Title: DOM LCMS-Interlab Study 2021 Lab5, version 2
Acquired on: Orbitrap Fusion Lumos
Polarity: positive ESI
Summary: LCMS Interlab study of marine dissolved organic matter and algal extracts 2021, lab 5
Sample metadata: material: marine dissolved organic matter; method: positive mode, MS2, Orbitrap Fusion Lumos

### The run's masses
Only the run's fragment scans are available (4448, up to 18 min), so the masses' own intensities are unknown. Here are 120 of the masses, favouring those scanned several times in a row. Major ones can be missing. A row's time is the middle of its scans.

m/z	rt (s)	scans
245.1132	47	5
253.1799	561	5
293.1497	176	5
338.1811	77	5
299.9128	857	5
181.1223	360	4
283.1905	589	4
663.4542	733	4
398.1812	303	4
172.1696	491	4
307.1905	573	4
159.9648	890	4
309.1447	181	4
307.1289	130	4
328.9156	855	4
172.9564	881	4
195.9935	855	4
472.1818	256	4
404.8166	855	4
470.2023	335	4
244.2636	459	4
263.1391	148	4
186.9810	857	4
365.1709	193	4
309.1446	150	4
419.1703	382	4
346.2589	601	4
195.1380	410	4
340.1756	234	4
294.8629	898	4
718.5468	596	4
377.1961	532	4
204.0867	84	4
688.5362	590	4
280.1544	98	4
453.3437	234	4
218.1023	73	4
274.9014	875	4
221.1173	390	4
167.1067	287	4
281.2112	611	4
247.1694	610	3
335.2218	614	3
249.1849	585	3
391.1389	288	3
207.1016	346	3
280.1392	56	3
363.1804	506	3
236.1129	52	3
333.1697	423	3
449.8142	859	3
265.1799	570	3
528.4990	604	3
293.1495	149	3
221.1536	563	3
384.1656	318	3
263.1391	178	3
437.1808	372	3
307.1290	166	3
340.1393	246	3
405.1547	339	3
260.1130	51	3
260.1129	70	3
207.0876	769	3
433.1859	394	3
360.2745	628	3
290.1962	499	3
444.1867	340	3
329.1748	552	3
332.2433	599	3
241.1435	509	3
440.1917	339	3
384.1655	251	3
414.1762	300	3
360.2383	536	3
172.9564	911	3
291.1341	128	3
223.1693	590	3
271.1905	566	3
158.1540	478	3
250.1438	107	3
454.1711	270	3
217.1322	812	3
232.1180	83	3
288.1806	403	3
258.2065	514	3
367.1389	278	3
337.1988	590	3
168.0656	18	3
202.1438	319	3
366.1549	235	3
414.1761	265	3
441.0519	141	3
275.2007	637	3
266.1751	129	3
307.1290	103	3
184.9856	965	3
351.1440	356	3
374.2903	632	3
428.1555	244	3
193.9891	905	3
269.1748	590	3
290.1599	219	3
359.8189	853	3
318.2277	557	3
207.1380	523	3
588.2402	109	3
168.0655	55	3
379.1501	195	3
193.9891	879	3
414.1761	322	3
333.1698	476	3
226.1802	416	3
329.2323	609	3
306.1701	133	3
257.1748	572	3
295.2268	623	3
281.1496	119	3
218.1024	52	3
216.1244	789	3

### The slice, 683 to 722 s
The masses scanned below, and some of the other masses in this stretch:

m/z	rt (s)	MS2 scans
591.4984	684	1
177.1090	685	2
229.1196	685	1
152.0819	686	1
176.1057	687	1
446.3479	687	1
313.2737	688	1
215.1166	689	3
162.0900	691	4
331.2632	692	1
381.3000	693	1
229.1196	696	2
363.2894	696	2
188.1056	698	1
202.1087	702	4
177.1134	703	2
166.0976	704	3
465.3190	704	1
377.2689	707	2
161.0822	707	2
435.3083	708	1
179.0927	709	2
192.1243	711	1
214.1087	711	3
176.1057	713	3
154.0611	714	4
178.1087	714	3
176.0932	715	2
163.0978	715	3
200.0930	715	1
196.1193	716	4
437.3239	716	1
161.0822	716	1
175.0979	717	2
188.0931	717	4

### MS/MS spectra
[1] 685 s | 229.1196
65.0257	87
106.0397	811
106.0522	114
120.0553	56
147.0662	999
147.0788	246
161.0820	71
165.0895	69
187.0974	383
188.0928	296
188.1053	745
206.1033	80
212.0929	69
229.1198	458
Fragment formulas: 212.0929 C11H10N5+, 188.0928 C9H10N5+, 187.0974 C10H11N4+, 161.0820 C8H9N4+, 147.0662 C7H7N4+, 106.0397 C5H4N3+. Tentative composition C11H13N6+.

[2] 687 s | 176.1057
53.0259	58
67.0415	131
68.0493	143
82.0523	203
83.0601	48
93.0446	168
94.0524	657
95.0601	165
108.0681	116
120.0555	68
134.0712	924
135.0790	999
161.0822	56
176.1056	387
By mass alone: 161.0822 C8H9N4+, 134.0712 C7H8N3+, 120.0555 C6H6N3+, 68.0493 C4H6N+.

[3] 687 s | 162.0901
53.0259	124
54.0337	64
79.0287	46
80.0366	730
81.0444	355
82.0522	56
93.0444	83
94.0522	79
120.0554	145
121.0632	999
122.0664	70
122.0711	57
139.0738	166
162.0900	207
By mass alone: 122.0711 C6H8N3+, 120.0554 C6H6N3+, 93.0444 C5H5N2+, 54.0337 C3H4N+.

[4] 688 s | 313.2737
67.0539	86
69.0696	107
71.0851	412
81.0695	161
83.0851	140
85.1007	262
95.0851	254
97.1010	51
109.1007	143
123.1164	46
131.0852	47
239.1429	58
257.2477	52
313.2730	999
Fragment formulas: 109.1007 C8H13+, 95.0851 C7H11+, 85.1007 C6H13+, 83.0851 C6H11+, 81.0695 C6H9+, 71.0851 C5H11+. Likely the lipid MG 16:0 (C19H38O4, [M+H-H2O]+).

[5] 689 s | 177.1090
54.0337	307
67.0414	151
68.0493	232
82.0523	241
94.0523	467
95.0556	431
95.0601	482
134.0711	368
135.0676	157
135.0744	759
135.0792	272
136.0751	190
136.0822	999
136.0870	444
By mass alone: 95.0601 C5H7N2+, 68.0493 C4H6N+, 54.0337 C3H4N+.

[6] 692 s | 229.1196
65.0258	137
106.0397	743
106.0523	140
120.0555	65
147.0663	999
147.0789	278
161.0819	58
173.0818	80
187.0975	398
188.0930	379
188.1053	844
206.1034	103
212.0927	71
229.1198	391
Tentative composition C11H13N6+.

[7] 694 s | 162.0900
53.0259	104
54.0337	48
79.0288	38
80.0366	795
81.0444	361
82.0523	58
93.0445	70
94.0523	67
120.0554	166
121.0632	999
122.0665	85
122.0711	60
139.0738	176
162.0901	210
By mass alone: 122.0711 C6H8N3+, 120.0554 C6H6N3+, 93.0445 C5H5N2+.

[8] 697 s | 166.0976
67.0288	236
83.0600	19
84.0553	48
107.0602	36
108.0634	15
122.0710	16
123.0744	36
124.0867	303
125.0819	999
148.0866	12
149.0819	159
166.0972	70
Tentative composition C8H12N3O+. This spectrum alone may not be enough to confirm it. Much of the strong signal is not assigned to this ion.

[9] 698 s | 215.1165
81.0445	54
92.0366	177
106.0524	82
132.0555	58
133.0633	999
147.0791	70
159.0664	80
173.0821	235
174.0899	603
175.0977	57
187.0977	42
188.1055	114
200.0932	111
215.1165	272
Losses from the precursor: HCN to 188.1055. By mass alone: 173.0821 C9H9N4+, 159.0664 C8H7N4+, 81.0445 C4H5N2+.

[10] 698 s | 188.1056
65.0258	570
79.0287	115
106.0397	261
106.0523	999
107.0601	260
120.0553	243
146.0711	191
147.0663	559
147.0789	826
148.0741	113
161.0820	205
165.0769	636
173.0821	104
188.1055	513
By mass alone: 173.0821 C9H9N4+, 161.0820 C8H9N4+, 147.0663 C7H7N4+, 146.0711 C8H8N3+, 120.0553 C6H6N3+.

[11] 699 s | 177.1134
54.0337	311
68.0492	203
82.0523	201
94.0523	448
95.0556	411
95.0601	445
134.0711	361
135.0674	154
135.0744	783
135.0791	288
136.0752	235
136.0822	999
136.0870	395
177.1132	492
Tentative composition C9H13N4+.

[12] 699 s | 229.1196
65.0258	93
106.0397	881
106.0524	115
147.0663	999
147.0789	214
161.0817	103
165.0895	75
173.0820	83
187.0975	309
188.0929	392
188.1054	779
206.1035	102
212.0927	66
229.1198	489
Assigned ions: 147.0663 C7H7N4+, 106.0397 C5H4N3+. Tentative composition C11H13N6+.

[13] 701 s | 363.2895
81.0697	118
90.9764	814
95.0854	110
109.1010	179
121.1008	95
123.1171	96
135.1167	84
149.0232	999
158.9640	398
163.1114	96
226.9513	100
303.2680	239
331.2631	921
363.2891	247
The ion is C23H39O3+. A better scan would help confirm this.

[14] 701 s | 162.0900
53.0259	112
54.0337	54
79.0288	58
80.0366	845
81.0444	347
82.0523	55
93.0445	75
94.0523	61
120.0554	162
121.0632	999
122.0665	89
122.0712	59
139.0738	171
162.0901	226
By mass alone: 122.0712 C6H8N3+, 120.0554 C6H6N3+, 93.0445 C5H5N2+, 54.0337 C3H4N+.

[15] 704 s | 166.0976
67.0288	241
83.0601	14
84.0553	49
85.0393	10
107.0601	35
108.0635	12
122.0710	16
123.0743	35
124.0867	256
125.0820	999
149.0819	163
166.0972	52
Tentative composition C8H12N3O+. This spectrum alone may not be enough to confirm it. Much of the strong signal is not assigned to this ion.

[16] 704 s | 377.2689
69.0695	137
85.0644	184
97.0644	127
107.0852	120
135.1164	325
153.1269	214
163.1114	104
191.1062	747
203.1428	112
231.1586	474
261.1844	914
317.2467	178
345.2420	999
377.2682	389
Assigned product ions: 345.2420 C22H33O3+, 261.1844 C17H25O2+. The ion is C23H37O4+.

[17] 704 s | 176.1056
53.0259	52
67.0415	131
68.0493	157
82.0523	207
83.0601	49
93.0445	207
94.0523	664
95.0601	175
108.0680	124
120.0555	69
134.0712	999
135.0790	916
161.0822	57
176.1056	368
By mass alone: 161.0822 C8H9N4+, 134.0712 C7H8N3+, 120.0555 C6H6N3+, 68.0493 C4H6N+.

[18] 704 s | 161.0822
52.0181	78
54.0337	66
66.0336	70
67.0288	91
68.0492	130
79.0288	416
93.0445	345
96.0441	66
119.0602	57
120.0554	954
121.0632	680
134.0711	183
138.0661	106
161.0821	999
Assigned product ions: 134.0711 C7H8N3+, 120.0554 C6H6N3+, 93.0445 C5H5N2+, 79.0288 C4H3N2+, 68.0492 C4H6N+, 67.0288 C3H3N2+. The ion is C8H9N4+.

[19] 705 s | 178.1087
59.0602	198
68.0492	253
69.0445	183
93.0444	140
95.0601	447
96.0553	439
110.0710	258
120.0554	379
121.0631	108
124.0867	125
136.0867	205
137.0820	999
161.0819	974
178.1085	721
Fragments: 161.0819 C8H9N4+, 137.0820 C6H9N4+. The ion is C8H12N5+.

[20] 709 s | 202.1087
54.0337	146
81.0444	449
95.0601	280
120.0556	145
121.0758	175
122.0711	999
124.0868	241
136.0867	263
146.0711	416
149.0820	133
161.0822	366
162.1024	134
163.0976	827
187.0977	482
The ion is C10H12N5+. A better scan would help confirm this.

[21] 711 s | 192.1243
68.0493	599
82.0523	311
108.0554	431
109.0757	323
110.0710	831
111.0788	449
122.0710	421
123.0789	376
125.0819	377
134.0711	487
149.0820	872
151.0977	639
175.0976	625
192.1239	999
Assigned product ions: 151.0977 C7H11N4+, 149.0820 C7H9N4+, 110.0710 C5H8N3+. The ion is C9H14N5+.

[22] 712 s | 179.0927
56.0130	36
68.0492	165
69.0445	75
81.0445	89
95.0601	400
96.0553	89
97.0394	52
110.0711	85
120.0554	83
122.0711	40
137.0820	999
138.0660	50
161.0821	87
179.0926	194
Fragments: 137.0820 C6H9N4+, 95.0601 C5H7N2+. The ion is C8H11N4O+.

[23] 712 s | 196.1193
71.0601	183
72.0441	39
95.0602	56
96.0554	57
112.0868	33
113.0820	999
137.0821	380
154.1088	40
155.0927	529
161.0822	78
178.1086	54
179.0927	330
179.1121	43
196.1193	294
Fragment formulas: 179.0927 C8H11N4O+, 161.0822 C8H9N4+, 155.0927 C6H11N4O+, 137.0821 C6H9N4+, 113.0820 C4H9N4+, 71.0601 C3H7N2+. The ion is C8H14N5O+.

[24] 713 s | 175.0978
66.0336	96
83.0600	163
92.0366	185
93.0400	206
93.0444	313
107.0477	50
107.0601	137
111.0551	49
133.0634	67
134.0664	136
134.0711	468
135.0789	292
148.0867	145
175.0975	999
Assigned ions: 134.0711 C7H8N3+, 93.0444 C5H5N2+. The ion is C9H11N4+.

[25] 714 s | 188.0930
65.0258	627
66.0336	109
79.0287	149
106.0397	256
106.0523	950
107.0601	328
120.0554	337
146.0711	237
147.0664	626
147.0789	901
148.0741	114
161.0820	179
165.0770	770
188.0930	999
The ion is C9H10N5+.

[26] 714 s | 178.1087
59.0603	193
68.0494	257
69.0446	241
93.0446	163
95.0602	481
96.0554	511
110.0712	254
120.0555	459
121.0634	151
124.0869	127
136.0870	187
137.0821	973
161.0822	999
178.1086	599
Fragments: 161.0822 C8H9N4+, 137.0821 C6H9N4+, 96.0554 C4H6N3+. The ion is C8H12N5+.

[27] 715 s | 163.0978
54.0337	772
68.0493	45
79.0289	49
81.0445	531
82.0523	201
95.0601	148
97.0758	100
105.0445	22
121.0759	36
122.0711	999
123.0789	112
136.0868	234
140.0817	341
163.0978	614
Assigned product ions: 136.0868 C7H10N3+, 122.0711 C6H8N3+, 97.0758 C5H9N2+, 95.0601 C5H7N2+, 81.0445 C4H5N2+, 54.0337 C3H4N+. The ion is C8H11N4+.

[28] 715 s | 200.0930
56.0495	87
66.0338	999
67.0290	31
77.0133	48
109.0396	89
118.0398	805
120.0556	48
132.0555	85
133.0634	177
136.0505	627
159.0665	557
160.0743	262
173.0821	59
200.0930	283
Fragment formulas: 118.0398 C6H4N3+, 66.0338 C4H4N+. The ion is C10H10N5+.

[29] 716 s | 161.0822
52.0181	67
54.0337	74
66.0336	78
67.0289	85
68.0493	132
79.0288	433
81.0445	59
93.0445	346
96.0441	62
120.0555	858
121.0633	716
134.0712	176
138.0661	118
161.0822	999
Peaks explained: 120.0555 C6H6N3+, 93.0445 C5H5N2+, 79.0288 C4H3N2+. The ion is C8H9N4+.

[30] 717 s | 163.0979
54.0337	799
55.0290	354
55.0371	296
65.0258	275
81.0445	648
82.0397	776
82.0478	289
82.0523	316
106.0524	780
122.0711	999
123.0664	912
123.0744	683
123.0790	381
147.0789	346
Assigned ions: 123.0664 C5H7N4+, 122.0711 C6H8N3+, 82.0397 C3H4N3+, 54.0337 C3H4N+. The ion is C8H11N4+.

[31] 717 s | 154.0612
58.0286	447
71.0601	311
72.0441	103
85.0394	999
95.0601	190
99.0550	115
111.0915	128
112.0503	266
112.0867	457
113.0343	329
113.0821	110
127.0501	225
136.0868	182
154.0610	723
Assigned product ions: 127.0501 C5H7N2O2+, 113.0343 C4H5N2O2+, 112.0503 C4H6N3O+, 85.0394 C3H5N2O+, 71.0601 C3H7N2+, 58.0286 C2H4NO+. The ion is C6H8N3O2+.

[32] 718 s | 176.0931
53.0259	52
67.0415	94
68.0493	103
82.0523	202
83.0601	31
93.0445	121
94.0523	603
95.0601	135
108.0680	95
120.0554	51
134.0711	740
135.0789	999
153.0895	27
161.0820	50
Peaks explained: 134.0711 C7H8N3+, 120.0554 C6H6N3+, 95.0601 C5H7N2+, 93.0445 C5H5N2+, 68.0493 C4H6N+. The ion is C8H10N5+.

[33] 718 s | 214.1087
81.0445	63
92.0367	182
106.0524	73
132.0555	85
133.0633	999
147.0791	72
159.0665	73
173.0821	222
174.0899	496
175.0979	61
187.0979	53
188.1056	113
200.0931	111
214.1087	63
Fragment formulas: 200.0931 C10H10N5+, 173.0821 C9H9N4+, 159.0665 C8H7N4+, 132.0555 C7H6N3+. The ion is C11H12N5+.

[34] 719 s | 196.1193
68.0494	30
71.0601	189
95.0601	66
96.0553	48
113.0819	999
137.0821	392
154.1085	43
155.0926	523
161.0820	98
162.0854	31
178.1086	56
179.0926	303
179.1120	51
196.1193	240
Assigned ions: 155.0926 C6H11N4O+, 137.0821 C6H9N4+, 113.0819 C4H9N4+. The ion is C8H14N5O+.

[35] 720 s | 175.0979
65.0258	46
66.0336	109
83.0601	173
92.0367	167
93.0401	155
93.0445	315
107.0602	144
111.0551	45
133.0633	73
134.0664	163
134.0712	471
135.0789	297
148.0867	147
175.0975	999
Fragment formulas: 148.0867 C8H10N3+, 134.0712 C7H8N3+, 107.0602 C6H7N2+, 93.0445 C5H5N2+, 83.0601 C4H7N2+, 66.0336 C4H4N+. The ion is C9H11N4+.

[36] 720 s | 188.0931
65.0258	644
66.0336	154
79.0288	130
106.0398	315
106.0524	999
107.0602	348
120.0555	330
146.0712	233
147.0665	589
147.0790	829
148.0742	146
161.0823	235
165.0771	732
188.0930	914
Assigned ions: 161.0823 C8H9N4+, 147.0665 C7H7N4+, 146.0712 C8H8N3+, 120.0555 C6H6N3+, 107.0602 C6H7N2+, 106.0398 C5H4N3+. The ion is C9H10N5+.

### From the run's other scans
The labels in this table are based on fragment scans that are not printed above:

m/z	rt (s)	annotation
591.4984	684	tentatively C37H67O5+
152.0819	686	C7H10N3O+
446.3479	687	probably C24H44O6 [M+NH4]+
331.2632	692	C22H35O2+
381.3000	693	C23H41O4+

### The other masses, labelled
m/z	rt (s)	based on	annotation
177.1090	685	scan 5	unknown
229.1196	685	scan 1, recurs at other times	tentatively C11H13N6+ (perhaps background, or a peak's tail)
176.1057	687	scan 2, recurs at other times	unknown (perhaps background, or a peak's tail)
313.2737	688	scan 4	likely MG 16:0, C19H38O4 [M+H-H2O]+
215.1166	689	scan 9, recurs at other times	unknown (perhaps background, or a peak's tail)
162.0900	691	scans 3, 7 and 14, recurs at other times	unknown (perhaps background, or a peak's tail)
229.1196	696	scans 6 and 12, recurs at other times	tentatively C11H13N6+ (perhaps background, or a peak's tail)
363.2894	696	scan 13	probably C23H39O3+
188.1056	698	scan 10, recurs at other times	unknown (perhaps background, or a peak's tail)
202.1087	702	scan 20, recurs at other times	probably C10H12N5+ (perhaps background, or a peak's tail)
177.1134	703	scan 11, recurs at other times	tentatively C9H13N4+ (perhaps background, or a peak's tail)
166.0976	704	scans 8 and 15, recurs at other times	tentatively C8H12N3O+ (the spectrum may be mixed) (perhaps background, or a peak's tail)
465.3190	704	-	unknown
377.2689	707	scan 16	C23H37O4+
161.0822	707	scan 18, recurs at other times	C8H9N4+ (perhaps background, or a peak's tail)
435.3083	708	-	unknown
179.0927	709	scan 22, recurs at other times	C8H11N4O+ (perhaps background, or a peak's tail)
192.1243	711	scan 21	C9H14N5+
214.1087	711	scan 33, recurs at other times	C11H12N5+ (perhaps background, or a peak's tail)
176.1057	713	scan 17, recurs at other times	unknown (perhaps background, or a peak's tail)
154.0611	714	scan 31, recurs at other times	C6H8N3O2+ (perhaps background, or a peak's tail)
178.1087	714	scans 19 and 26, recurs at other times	C8H12N5+ (perhaps background, or a peak's tail)
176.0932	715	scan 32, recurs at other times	C8H10N5+ (perhaps background, or a peak's tail)
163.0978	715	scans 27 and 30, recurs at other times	C8H11N4+ (perhaps background, or a peak's tail)
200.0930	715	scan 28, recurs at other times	C10H10N5+ (perhaps background, or a peak's tail)
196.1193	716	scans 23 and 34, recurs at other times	C8H14N5O+ (perhaps background, or a peak's tail)
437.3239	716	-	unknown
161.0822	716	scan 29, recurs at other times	C8H9N4+ (perhaps background, or a peak's tail)
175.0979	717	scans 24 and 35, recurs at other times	C9H11N4+ (perhaps background, or a peak's tail)
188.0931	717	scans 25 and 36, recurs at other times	C9H10N5+ (perhaps background, or a peak's tail)